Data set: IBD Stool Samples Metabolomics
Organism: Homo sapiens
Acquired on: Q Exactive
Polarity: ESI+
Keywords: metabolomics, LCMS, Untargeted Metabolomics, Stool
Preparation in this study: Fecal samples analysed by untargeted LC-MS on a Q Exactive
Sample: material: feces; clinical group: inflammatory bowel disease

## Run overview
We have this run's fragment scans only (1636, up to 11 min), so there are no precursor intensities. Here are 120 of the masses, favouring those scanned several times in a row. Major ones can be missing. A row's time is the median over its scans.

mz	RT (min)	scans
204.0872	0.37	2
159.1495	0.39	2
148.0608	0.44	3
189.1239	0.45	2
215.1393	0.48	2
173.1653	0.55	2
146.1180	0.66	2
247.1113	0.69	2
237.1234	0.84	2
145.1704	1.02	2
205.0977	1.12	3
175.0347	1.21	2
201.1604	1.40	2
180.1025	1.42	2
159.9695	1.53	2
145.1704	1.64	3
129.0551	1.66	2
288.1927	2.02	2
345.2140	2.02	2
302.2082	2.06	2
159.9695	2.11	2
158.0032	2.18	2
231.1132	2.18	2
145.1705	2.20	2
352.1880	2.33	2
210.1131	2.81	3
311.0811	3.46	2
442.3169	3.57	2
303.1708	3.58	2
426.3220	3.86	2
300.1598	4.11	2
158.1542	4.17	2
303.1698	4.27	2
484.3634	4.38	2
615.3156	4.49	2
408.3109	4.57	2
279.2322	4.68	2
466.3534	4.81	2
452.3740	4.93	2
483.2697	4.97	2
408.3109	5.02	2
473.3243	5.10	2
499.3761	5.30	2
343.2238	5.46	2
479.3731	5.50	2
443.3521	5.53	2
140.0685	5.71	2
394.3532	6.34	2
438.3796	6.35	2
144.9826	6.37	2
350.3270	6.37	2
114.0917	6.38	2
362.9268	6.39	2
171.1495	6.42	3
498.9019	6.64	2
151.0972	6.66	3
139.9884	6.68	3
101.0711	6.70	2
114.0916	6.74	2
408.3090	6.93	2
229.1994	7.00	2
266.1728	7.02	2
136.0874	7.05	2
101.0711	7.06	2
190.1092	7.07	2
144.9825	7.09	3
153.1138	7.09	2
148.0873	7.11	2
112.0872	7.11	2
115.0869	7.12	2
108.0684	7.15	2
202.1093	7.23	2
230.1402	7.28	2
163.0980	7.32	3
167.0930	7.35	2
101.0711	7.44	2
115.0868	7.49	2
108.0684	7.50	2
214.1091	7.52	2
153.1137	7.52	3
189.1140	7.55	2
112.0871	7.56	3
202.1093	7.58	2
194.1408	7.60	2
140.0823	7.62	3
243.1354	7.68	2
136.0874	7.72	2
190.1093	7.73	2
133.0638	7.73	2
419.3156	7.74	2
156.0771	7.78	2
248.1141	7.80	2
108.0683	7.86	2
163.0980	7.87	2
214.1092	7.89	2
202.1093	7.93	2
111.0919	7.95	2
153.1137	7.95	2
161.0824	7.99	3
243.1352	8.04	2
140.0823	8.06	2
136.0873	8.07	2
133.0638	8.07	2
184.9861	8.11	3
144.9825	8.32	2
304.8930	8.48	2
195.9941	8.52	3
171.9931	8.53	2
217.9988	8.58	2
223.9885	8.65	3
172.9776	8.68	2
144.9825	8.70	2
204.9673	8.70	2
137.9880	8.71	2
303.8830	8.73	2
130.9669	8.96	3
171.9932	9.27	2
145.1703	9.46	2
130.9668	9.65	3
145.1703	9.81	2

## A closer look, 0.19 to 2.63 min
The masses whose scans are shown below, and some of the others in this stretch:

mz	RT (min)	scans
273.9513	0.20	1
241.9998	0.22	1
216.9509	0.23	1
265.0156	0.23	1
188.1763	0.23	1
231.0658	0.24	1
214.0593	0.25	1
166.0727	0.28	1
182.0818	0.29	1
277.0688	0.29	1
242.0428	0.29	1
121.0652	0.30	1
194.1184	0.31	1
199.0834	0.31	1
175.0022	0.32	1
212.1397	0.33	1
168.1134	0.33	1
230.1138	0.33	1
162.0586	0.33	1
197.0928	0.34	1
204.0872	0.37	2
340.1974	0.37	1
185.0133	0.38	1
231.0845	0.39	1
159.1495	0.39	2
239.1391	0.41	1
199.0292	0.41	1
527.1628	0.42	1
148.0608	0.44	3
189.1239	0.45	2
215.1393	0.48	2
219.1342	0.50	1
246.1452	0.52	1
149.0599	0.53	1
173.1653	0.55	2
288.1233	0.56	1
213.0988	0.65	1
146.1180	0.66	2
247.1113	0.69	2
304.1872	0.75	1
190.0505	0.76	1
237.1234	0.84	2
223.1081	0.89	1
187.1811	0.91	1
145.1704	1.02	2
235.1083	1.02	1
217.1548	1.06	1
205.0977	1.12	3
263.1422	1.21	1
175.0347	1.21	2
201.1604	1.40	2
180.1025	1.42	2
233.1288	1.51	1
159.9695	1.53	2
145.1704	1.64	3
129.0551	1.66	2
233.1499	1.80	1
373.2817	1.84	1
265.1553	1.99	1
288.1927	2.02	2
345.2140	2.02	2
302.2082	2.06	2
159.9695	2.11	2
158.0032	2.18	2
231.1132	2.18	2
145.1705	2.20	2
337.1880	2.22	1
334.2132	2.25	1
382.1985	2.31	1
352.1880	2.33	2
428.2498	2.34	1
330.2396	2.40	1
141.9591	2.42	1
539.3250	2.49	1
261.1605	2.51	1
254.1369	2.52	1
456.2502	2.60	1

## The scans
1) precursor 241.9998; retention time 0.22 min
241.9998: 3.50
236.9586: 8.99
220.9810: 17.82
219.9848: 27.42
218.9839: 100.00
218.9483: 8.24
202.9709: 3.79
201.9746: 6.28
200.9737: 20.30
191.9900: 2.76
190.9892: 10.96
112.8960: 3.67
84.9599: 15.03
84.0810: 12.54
Reads as inorganic or metal-containing ion.

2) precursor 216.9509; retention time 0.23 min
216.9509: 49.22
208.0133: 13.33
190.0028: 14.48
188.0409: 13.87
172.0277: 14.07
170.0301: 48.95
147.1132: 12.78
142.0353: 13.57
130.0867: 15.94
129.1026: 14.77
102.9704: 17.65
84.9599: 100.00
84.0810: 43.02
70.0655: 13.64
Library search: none. No confident formula.

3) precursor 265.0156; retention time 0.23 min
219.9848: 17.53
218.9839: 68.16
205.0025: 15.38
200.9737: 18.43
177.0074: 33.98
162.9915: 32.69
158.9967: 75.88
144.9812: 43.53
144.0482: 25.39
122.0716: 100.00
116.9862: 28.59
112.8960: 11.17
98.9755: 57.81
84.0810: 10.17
Reads as inorganic or metal-containing ion. A better scan would help confirm this.

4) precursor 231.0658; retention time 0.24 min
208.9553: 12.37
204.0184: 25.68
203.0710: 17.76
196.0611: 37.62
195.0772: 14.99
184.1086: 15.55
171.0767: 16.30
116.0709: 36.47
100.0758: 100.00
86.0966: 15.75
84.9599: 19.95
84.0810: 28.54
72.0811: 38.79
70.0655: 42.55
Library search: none. No confident formula. Losses from the precursor: CO to 203.0710. Low-mass fragments fit 171.0767 C7H11N2O3+, 116.0709 C5H10NO2+, 100.0758 C5H10NO+, 86.0966 C5H12N+, 84.0810 C5H10N+, 72.0811 C4H10N+, 70.0655 C4H8N+.

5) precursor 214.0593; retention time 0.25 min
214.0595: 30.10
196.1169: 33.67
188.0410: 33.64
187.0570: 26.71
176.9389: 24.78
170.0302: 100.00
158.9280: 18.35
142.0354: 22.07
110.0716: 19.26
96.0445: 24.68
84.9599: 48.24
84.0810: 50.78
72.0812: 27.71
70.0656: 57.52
Ion formula probably C6H13KN3O3+. A better scan would help confirm this.

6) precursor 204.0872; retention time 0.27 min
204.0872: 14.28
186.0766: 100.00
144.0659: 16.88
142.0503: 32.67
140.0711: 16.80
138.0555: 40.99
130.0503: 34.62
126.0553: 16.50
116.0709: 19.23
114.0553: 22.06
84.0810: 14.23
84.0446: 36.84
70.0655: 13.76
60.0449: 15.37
Ion C8H14NO5+, likely [M+H]+ of C8H13NO5; structure open. Likely class: Carboxylic acids and derivatives.
Peak assignments: 204.0872 = precursor; 186.0766 = C8H12NO4+ loss of H2O; 144.0659 = C6H10NO3+ loss of C2H4O2; 142.0503 = C6H8NO3+ loss of C2H6O2; 140.0711 = C7H10NO2+ loss of CH2O2 + H2O; 138.0555 = C7H8NO2+; 130.0503 = C5H8NO3+ loss of C3H6O2; 126.0553 = C6H8NO2+ loss of C2H6O3; 116.0709 = C5H10NO2+ loss of C3H4O3; 114.0553 = C5H8NO2+ loss of C3H6O3; 84.0810 = C5H10N+ loss of C3H4O5; 84.0446 = C4H6NO+ loss of C4H8O4; 70.0655 = C4H8N+ loss of C4H6O5; 60.0449 = C2H6NO+ loss of C6H8O4

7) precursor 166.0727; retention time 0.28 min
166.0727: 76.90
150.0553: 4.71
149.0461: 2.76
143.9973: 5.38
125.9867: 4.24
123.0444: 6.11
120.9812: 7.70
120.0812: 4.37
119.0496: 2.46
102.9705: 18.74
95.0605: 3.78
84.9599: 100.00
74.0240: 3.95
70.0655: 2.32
Ion formula probably C6H8N5O+. A better scan would help confirm this. Some main peaks are unassigned, so the spectrum may be mixed.

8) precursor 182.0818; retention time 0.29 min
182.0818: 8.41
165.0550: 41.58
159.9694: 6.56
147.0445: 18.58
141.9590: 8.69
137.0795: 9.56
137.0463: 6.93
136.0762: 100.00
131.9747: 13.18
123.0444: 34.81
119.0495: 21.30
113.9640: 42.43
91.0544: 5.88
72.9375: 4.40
[M+H]+ of C9H11NO3, probably Tyrosine, NC(Cc1ccc(O)cc1)C(=O)O. Likely class: Carboxylic acids and derivatives.
Peak assignments: 182.0818 = precursor; 165.0550 = C9H9O3+ loss of NH3; 147.0445 = C9H7O2+ loss of H2O + NH3; 136.0762 = C8H10NO+ tyrosine immonium; 123.0444 = C7H7O2+ loss of C2H5NO; 119.0495 = C8H7O+ loss of CH5NO2; 91.0544 = C7H7+ benzyl/tropylium
Ranked candidates for C9H11NO3 [M+H]+: Tyrosine, NC(Cc1ccc(O)cc1)C(=O)O: 79%; not listed: 21%

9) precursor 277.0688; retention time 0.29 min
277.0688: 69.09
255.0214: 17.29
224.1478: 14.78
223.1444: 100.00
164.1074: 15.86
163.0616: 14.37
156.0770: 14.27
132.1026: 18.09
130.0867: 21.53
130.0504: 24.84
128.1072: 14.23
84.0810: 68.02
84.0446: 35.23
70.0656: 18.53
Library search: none. No confident formula. Low-mass fragments fit 156.0770 C6H10N3O2+, 132.1026 C6H14NO2+, 130.0867 C6H12NO2+, 130.0504 C5H8NO3+, 128.1072 C7H14NO+, 84.0810 C5H10N+, 84.0446 C4H6NO+, 70.0656 C4H8N+.

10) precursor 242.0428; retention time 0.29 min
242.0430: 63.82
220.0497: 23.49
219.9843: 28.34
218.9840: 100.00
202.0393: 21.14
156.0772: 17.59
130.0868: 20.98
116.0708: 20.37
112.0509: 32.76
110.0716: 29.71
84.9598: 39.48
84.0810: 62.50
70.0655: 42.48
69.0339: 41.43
Appears at about the same time as scan 6, and together they fit one molecule, C8H13NO5, as [M+H]+ there and [M+K]+ here. Without that clue: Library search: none. No confident formula. Low-mass fragments fit 130.0868 C6H12NO2+, 116.0708 C5H10NO2+, 112.0509 C4H6N3O+, 110.0716 C5H8N3+, 84.0810 C5H10N+, 70.0655 C4H8N+, 69.0339 C4H5O+.

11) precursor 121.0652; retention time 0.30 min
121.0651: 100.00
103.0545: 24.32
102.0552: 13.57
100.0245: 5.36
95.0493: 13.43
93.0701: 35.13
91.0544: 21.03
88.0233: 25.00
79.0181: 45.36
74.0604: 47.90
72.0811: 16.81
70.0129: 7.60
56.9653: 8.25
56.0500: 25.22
The ion is C8H9O+.

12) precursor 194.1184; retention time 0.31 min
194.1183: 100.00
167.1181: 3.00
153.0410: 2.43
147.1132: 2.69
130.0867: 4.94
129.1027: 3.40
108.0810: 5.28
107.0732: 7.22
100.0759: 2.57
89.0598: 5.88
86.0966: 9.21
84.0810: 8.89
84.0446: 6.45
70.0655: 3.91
Ion C11H16NO2+, likely [M+H]+ of C11H15NO2; structure open.
Peak assignments: 194.1183 = precursor; 130.0867 = C6H12NO2+ loss of C5H4; 108.0810 = C7H10N+ loss of C4H6O2; 107.0732 = C7H9N+•; 100.0759 = C5H10NO+ loss of C6H6O; 86.0966 = C5H12N+ loss of C6H4O2; 84.0810 = C5H10N+ loss of C6H6O2; 84.0446 = C4H6NO+ loss of C7H10O; 70.0655 = C4H8N+ loss of C7H8O2

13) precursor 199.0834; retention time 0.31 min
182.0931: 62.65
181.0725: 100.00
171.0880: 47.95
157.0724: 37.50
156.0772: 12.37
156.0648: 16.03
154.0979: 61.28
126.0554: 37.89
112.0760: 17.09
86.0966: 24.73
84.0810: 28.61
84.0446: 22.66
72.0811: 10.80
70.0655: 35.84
Ion C7H11N4O3+, likely [M+H]+ of C7H10N4O3; structure open.
Peak assignments: 181.0725 = C7H9N4O2+ loss of H2O; 171.0880 = C6H11N4O2+ loss of CO; 157.0724 = C5H9N4O2+ loss of C2H2O; 156.0772 = C6H10N3O2+ loss of HNCO; 156.0648 = C5H8N4O2+•; 126.0554 = C6H8NO2+ loss of CH3N3O; 112.0760 = C6H10NO+ loss of CHN3O2; 84.0810 = C5H10N+ loss of C2HN3O3; 84.0446 = C4H6NO+ loss of C3H5N3O2; 72.0811 = C4H10N+ loss of C3HN3O3; 70.0655 = C4H8N+ loss of C3H3N3O3
Ranked candidates for C7H10N4O3 [M+H]+: 5-Acetylamino-6-amino-3-methyluracil, CC(=O)Nc1c(N)[nH]c(=O)n(C)c1=O: 34%; 6-Amino-5-formamido-1,3-dimethyluracil, Cn1c(N)c(NC=O)c(=O)n(C)c1=O: 5%; not listed: 61%

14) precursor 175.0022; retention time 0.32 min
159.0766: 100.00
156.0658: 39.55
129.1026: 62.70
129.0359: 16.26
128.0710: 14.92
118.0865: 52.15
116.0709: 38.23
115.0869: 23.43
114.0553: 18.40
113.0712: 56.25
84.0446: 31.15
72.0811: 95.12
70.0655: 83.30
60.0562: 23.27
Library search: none. No confident formula.

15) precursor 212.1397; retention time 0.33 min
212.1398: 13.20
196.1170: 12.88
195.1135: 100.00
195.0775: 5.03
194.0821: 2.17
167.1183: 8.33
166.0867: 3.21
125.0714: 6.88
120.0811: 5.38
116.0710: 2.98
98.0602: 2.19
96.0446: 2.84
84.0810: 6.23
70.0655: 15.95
The ion is C10H18N3O2+.
Peak assignments: 212.1398 = precursor; 195.1135 = C10H15N2O2+ loss of NH3; 167.1183 = C9H15N2O+ loss of CH3NO; 125.0714 = C6H9N2O+ loss of C4H9NO; 120.0811 = C8H10N+ loss of C2H8N2O2; 84.0810 = C5H10N+ loss of C5H8N2O2; 70.0655 = C4H8N+ loss of C6H10N2O2

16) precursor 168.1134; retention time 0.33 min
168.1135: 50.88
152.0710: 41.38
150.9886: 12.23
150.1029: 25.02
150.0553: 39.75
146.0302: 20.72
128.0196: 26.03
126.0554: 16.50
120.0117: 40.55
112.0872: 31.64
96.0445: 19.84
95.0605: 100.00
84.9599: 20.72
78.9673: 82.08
Ion C8H14N3O+, likely [M+H]+ of C8H13N3O; structure open.

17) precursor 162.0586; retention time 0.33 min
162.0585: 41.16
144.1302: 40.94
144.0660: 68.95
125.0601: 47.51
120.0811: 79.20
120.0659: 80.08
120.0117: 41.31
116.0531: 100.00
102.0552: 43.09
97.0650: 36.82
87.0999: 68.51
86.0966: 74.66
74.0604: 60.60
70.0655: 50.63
Ion C6H12NO2S+, likely [M+H]+ of C6H11NO2S; structure open.
Peak assignments: 162.0585 = precursor; 120.0117 = C3H6NO2S+ loss of C3H6; 116.0531 = C5H10NS+ loss of CH2O2; 102.0552 = C4H8NO2+ loss of C2H4S; 97.0650 = C6H9O+ loss of H3NOS; 86.0966 = C5H12N+ loss of CO2S; 74.0604 = C3H8NO+ loss of C3H4OS; 70.0655 = C4H8N+ loss of C2H4O2S
Ranked candidates for C6H11NO2S [M+H]+: 5,5-Dimethyl-1,3-thiazolane-4-carboxylic acid, CC1(C)SCNC1C(=O)O: 20%; CC1(C)NC(C(=O)O)CS1: 13%; 3-(dimethylamino)thietane-3-carboxylic acid, CN(C)C1(C(=O)O)CSC1: 5%; not listed: 62%

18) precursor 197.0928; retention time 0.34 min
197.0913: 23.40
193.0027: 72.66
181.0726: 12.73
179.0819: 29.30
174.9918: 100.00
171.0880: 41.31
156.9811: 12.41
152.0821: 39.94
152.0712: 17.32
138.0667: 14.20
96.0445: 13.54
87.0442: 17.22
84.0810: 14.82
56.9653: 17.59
Ion formula probably C9H13N2O3+. A better scan would help confirm this.

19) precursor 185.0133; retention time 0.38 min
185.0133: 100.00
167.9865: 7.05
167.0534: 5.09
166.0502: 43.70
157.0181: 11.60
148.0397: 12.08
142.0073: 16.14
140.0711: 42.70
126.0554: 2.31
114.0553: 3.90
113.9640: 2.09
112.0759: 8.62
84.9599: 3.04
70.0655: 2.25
Ion formula probably C5H5N4O2S+.

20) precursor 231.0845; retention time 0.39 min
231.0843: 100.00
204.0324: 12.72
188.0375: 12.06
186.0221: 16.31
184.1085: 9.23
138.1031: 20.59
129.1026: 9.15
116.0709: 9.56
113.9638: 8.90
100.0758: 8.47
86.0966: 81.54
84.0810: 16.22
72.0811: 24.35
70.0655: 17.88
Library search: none. No confident formula. Low-mass fragments fit 138.1031 C7H12N3+, 100.0758 C5H10NO+, 84.0810 C5H10N+, 72.0811 C4H10N+, 70.0655 C4H8N+.

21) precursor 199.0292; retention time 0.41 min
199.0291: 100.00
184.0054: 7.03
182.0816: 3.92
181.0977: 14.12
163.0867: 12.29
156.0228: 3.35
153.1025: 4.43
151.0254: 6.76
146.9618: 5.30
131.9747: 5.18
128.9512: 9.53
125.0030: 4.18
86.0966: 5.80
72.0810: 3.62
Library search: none. No confident formula. Losses from the precursor: HNCO to 156.0228, CH4S to 151.0254.

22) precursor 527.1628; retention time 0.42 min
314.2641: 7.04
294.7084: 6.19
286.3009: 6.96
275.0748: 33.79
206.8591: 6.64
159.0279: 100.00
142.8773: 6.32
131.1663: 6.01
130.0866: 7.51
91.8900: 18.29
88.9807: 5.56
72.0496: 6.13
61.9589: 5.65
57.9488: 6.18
Ion formula probably C20H24N8NaO8+. Another ion of the same compound would help confirm this.
Peak assignments: 159.0279 = C5H4N4NaO+; 130.0866 = C6H12NO2+

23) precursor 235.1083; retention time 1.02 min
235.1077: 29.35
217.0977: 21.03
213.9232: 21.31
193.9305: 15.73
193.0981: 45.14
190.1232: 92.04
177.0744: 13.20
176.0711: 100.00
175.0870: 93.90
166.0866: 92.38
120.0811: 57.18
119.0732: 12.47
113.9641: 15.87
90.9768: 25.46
Ion C12H15N2O3+, likely [M+H]+ of C12H14N2O3; structure open.
Peak assignments: 235.1077 = precursor; 217.0977 = C12H13N2O2+ loss of H2O; 193.0981 = C10H13N2O2+ loss of C2H2O; 176.0711 = C10H10NO2+ loss of C2H5NO; 175.0870 = C10H11N2O+ loss of C2H4O2; 166.0866 = C9H12NO2+ loss of C3H3NO; 120.0811 = C8H10N+ loss of C4H5NO3; 119.0732 = C8H9N+•

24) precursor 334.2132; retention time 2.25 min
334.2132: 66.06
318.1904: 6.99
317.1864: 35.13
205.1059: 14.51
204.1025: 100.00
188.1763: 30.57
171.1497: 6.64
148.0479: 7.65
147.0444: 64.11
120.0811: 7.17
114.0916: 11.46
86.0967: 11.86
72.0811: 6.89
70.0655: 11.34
The ion is C18H28N3O3+.
Peak assignments: 334.2132 = precursor; 317.1864 = C18H25N2O3+ loss of NH3; 204.1025 = C12H14NO2+ loss of C6H14N2O; 188.1763 = C9H22N3O+ loss of C9H6O2; 171.1497 = C9H19N2O+ loss of C9H9NO2; 147.0444 = C9H7O2+ loss of C9H21N3O; 120.0811 = C8H10N+; 114.0916 = C6H12NO+; 86.0967 = C5H12N+; 72.0811 = C4H10N+; 70.0655 = C4H8N+

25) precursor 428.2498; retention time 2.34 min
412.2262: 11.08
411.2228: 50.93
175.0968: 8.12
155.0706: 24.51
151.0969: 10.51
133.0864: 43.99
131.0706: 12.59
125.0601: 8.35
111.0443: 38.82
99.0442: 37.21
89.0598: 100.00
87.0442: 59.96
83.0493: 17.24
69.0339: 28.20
The ion is C18H38NO10+.
Peak assignments: 411.2228 = C18H35O10+ loss of NH3; 175.0968 = C8H15O4+; 155.0706 = C8H11O3+; 151.0969 = C6H15O4+; 133.0864 = C6H13O3+; 131.0706 = C6H11O3+; 125.0601 = C7H9O2+; 111.0443 = C6H7O2+; 99.0442 = C5H7O2+; 89.0598 = C4H9O2+; 87.0442 = C4H7O2+; 83.0493 = C5H7O+; 69.0339 = C4H5O+

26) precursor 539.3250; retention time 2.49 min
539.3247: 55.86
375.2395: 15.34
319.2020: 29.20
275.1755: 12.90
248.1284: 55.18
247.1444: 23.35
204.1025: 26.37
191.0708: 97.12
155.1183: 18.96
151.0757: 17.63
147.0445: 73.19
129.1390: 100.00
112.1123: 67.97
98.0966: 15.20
Ion C30H43N4O5+, likely [M+H]+ of C30H42N4O5; structure open.
Peak assignments: 539.3247 = precursor; 375.2395 = C20H31N4O3+ loss of C10H12O2; 319.2020 = C18H27N2O3+; 275.1755 = C16H23N2O2+; 248.1284 = C14H18NO3+; 247.1444 = C14H19N2O2+; 204.1025 = C12H14NO2+; 191.0708 = C11H11O3+; 155.1183 = C8H15N2O+; 151.0757 = C9H11O2+; 147.0445 = C9H7O2+; 129.1390 = C7H17N2+; 112.1123 = C7H14N+; 98.0966 = C6H12N+
Ranked candidates for C30H42N4O5 [M+H]+: COc1ccc(C=CC(=O)N2CCCCNCCCNC(c3ccc(O)cc3)CC(=O)NCCC2)cc1OC (in silico): 13%; not listed: 87%

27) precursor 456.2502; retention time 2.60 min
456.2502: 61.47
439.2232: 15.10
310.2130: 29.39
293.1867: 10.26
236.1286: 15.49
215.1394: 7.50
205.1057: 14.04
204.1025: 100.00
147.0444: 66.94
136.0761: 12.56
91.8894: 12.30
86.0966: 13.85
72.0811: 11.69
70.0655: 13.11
Ion C25H34N3O5+, likely [M+H]+ of C25H33N3O5; structure open. Likely class: Cinnamic acids and derivatives.
Peak assignments: 456.2502 = precursor; 439.2232 = C25H31N2O5+ loss of NH3; 310.2130 = C16H28N3O3+ loss of C9H6O2; 293.1867 = C16H25N2O3+ loss of C9H9NO2; 236.1286 = C13H18NO3+; 215.1394 = C10H19N2O3+; 204.1025 = C12H14NO2+; 147.0444 = C9H7O2+; 136.0761 = C8H10NO+; 86.0966 = C5H12N+; 72.0811 = C4H10N+; 70.0655 = C4H8N+
Ranked candidates for C25H33N3O5 [M+H]+: NCCCNCCCCN(C(=O)C=Cc1ccc(O)cc1)C(=O)CCc1ccc(O)c(O)c1: 11%; O=C(C=Cc1ccc(O)cc1)NCCCNCCCCNC(=O)CCc1ccc(O)c(O)c1 (in silico): 6%; not listed: 83%

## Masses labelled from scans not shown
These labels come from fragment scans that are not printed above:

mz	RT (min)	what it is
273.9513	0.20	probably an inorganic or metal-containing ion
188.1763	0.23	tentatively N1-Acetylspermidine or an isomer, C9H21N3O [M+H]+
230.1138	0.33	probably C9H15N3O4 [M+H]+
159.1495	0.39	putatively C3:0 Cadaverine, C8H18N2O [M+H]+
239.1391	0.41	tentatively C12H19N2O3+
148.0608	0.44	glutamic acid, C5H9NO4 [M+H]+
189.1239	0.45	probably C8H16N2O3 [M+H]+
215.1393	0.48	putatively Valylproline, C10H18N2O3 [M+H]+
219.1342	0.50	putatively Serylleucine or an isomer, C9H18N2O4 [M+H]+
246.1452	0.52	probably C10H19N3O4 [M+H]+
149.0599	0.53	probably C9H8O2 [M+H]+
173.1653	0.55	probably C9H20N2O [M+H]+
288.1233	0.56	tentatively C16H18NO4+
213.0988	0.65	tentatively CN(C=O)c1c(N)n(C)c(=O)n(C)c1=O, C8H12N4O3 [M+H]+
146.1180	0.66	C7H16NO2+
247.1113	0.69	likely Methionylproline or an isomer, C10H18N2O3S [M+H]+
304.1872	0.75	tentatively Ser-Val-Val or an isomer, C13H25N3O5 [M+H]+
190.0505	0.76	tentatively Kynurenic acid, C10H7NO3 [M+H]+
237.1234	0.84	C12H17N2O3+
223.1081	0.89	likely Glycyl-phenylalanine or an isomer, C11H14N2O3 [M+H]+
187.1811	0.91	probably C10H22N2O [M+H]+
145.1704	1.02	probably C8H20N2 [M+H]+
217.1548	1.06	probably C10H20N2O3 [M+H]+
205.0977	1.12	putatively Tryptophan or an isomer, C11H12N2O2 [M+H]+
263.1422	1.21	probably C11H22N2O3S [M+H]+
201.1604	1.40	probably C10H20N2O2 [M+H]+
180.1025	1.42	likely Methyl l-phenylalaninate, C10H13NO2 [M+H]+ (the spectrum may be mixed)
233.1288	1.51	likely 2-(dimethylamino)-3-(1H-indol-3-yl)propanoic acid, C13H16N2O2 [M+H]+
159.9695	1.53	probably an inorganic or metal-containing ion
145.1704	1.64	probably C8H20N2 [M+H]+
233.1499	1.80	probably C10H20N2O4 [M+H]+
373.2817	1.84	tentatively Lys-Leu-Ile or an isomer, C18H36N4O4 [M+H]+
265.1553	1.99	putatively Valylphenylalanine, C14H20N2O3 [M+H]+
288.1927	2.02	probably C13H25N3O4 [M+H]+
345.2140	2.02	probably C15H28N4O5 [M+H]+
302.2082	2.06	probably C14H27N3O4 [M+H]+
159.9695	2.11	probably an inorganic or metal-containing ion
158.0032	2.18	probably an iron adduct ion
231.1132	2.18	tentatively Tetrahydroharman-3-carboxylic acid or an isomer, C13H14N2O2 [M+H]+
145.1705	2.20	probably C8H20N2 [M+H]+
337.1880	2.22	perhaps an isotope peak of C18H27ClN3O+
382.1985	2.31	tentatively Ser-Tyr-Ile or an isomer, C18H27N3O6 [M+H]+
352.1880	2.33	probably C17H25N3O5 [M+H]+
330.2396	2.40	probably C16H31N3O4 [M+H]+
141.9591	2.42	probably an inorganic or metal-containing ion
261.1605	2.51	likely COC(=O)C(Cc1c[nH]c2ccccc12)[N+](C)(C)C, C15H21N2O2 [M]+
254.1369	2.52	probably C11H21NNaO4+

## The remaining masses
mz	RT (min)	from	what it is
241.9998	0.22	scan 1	probably an inorganic or metal-containing ion
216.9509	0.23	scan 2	unknown
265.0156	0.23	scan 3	probably an inorganic or metal-containing ion
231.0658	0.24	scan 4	unknown
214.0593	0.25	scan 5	tentatively C6H13KN3O3+
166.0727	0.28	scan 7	tentatively C6H8N5O+ (the spectrum may be mixed)
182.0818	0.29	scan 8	likely Tyrosine, C9H11NO3 [M+H]+
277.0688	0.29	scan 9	unknown
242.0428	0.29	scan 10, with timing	probably [M+K]+ of the molecule that gives 204.0872 (C8H13NO5)
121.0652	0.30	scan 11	probably C8H9O+
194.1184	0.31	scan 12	probably C11H15NO2 [M+H]+
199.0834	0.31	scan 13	probably C7H10N4O3 [M+H]+
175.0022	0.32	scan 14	unknown
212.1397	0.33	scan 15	C10H18N3O2+
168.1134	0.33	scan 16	probably C8H13N3O [M+H]+
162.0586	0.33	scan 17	probably C6H11NO2S [M+H]+
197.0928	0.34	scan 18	tentatively C9H13N2O3+
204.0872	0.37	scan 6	probably C8H13NO5 [M+H]+
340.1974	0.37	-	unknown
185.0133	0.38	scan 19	tentatively C5H5N4O2S+
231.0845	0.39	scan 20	unknown
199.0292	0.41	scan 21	unknown
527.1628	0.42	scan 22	tentatively C20H24N8NaO8+
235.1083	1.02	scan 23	probably C12H14N2O3 [M+H]+
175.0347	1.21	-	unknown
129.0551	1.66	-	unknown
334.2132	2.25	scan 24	C18H28N3O3+
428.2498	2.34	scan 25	C18H38NO10+, in a PEG-type series, so probably a contaminant
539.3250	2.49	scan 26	probably C30H42N4O5 [M+H]+
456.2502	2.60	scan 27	probably C25H33N3O5 [M+H]+

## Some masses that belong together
- At 0.37 min, 2 masses probably come from one molecule, C8H13NO5: 204.0872 [M+H]+ and 242.0428 [M+K]+.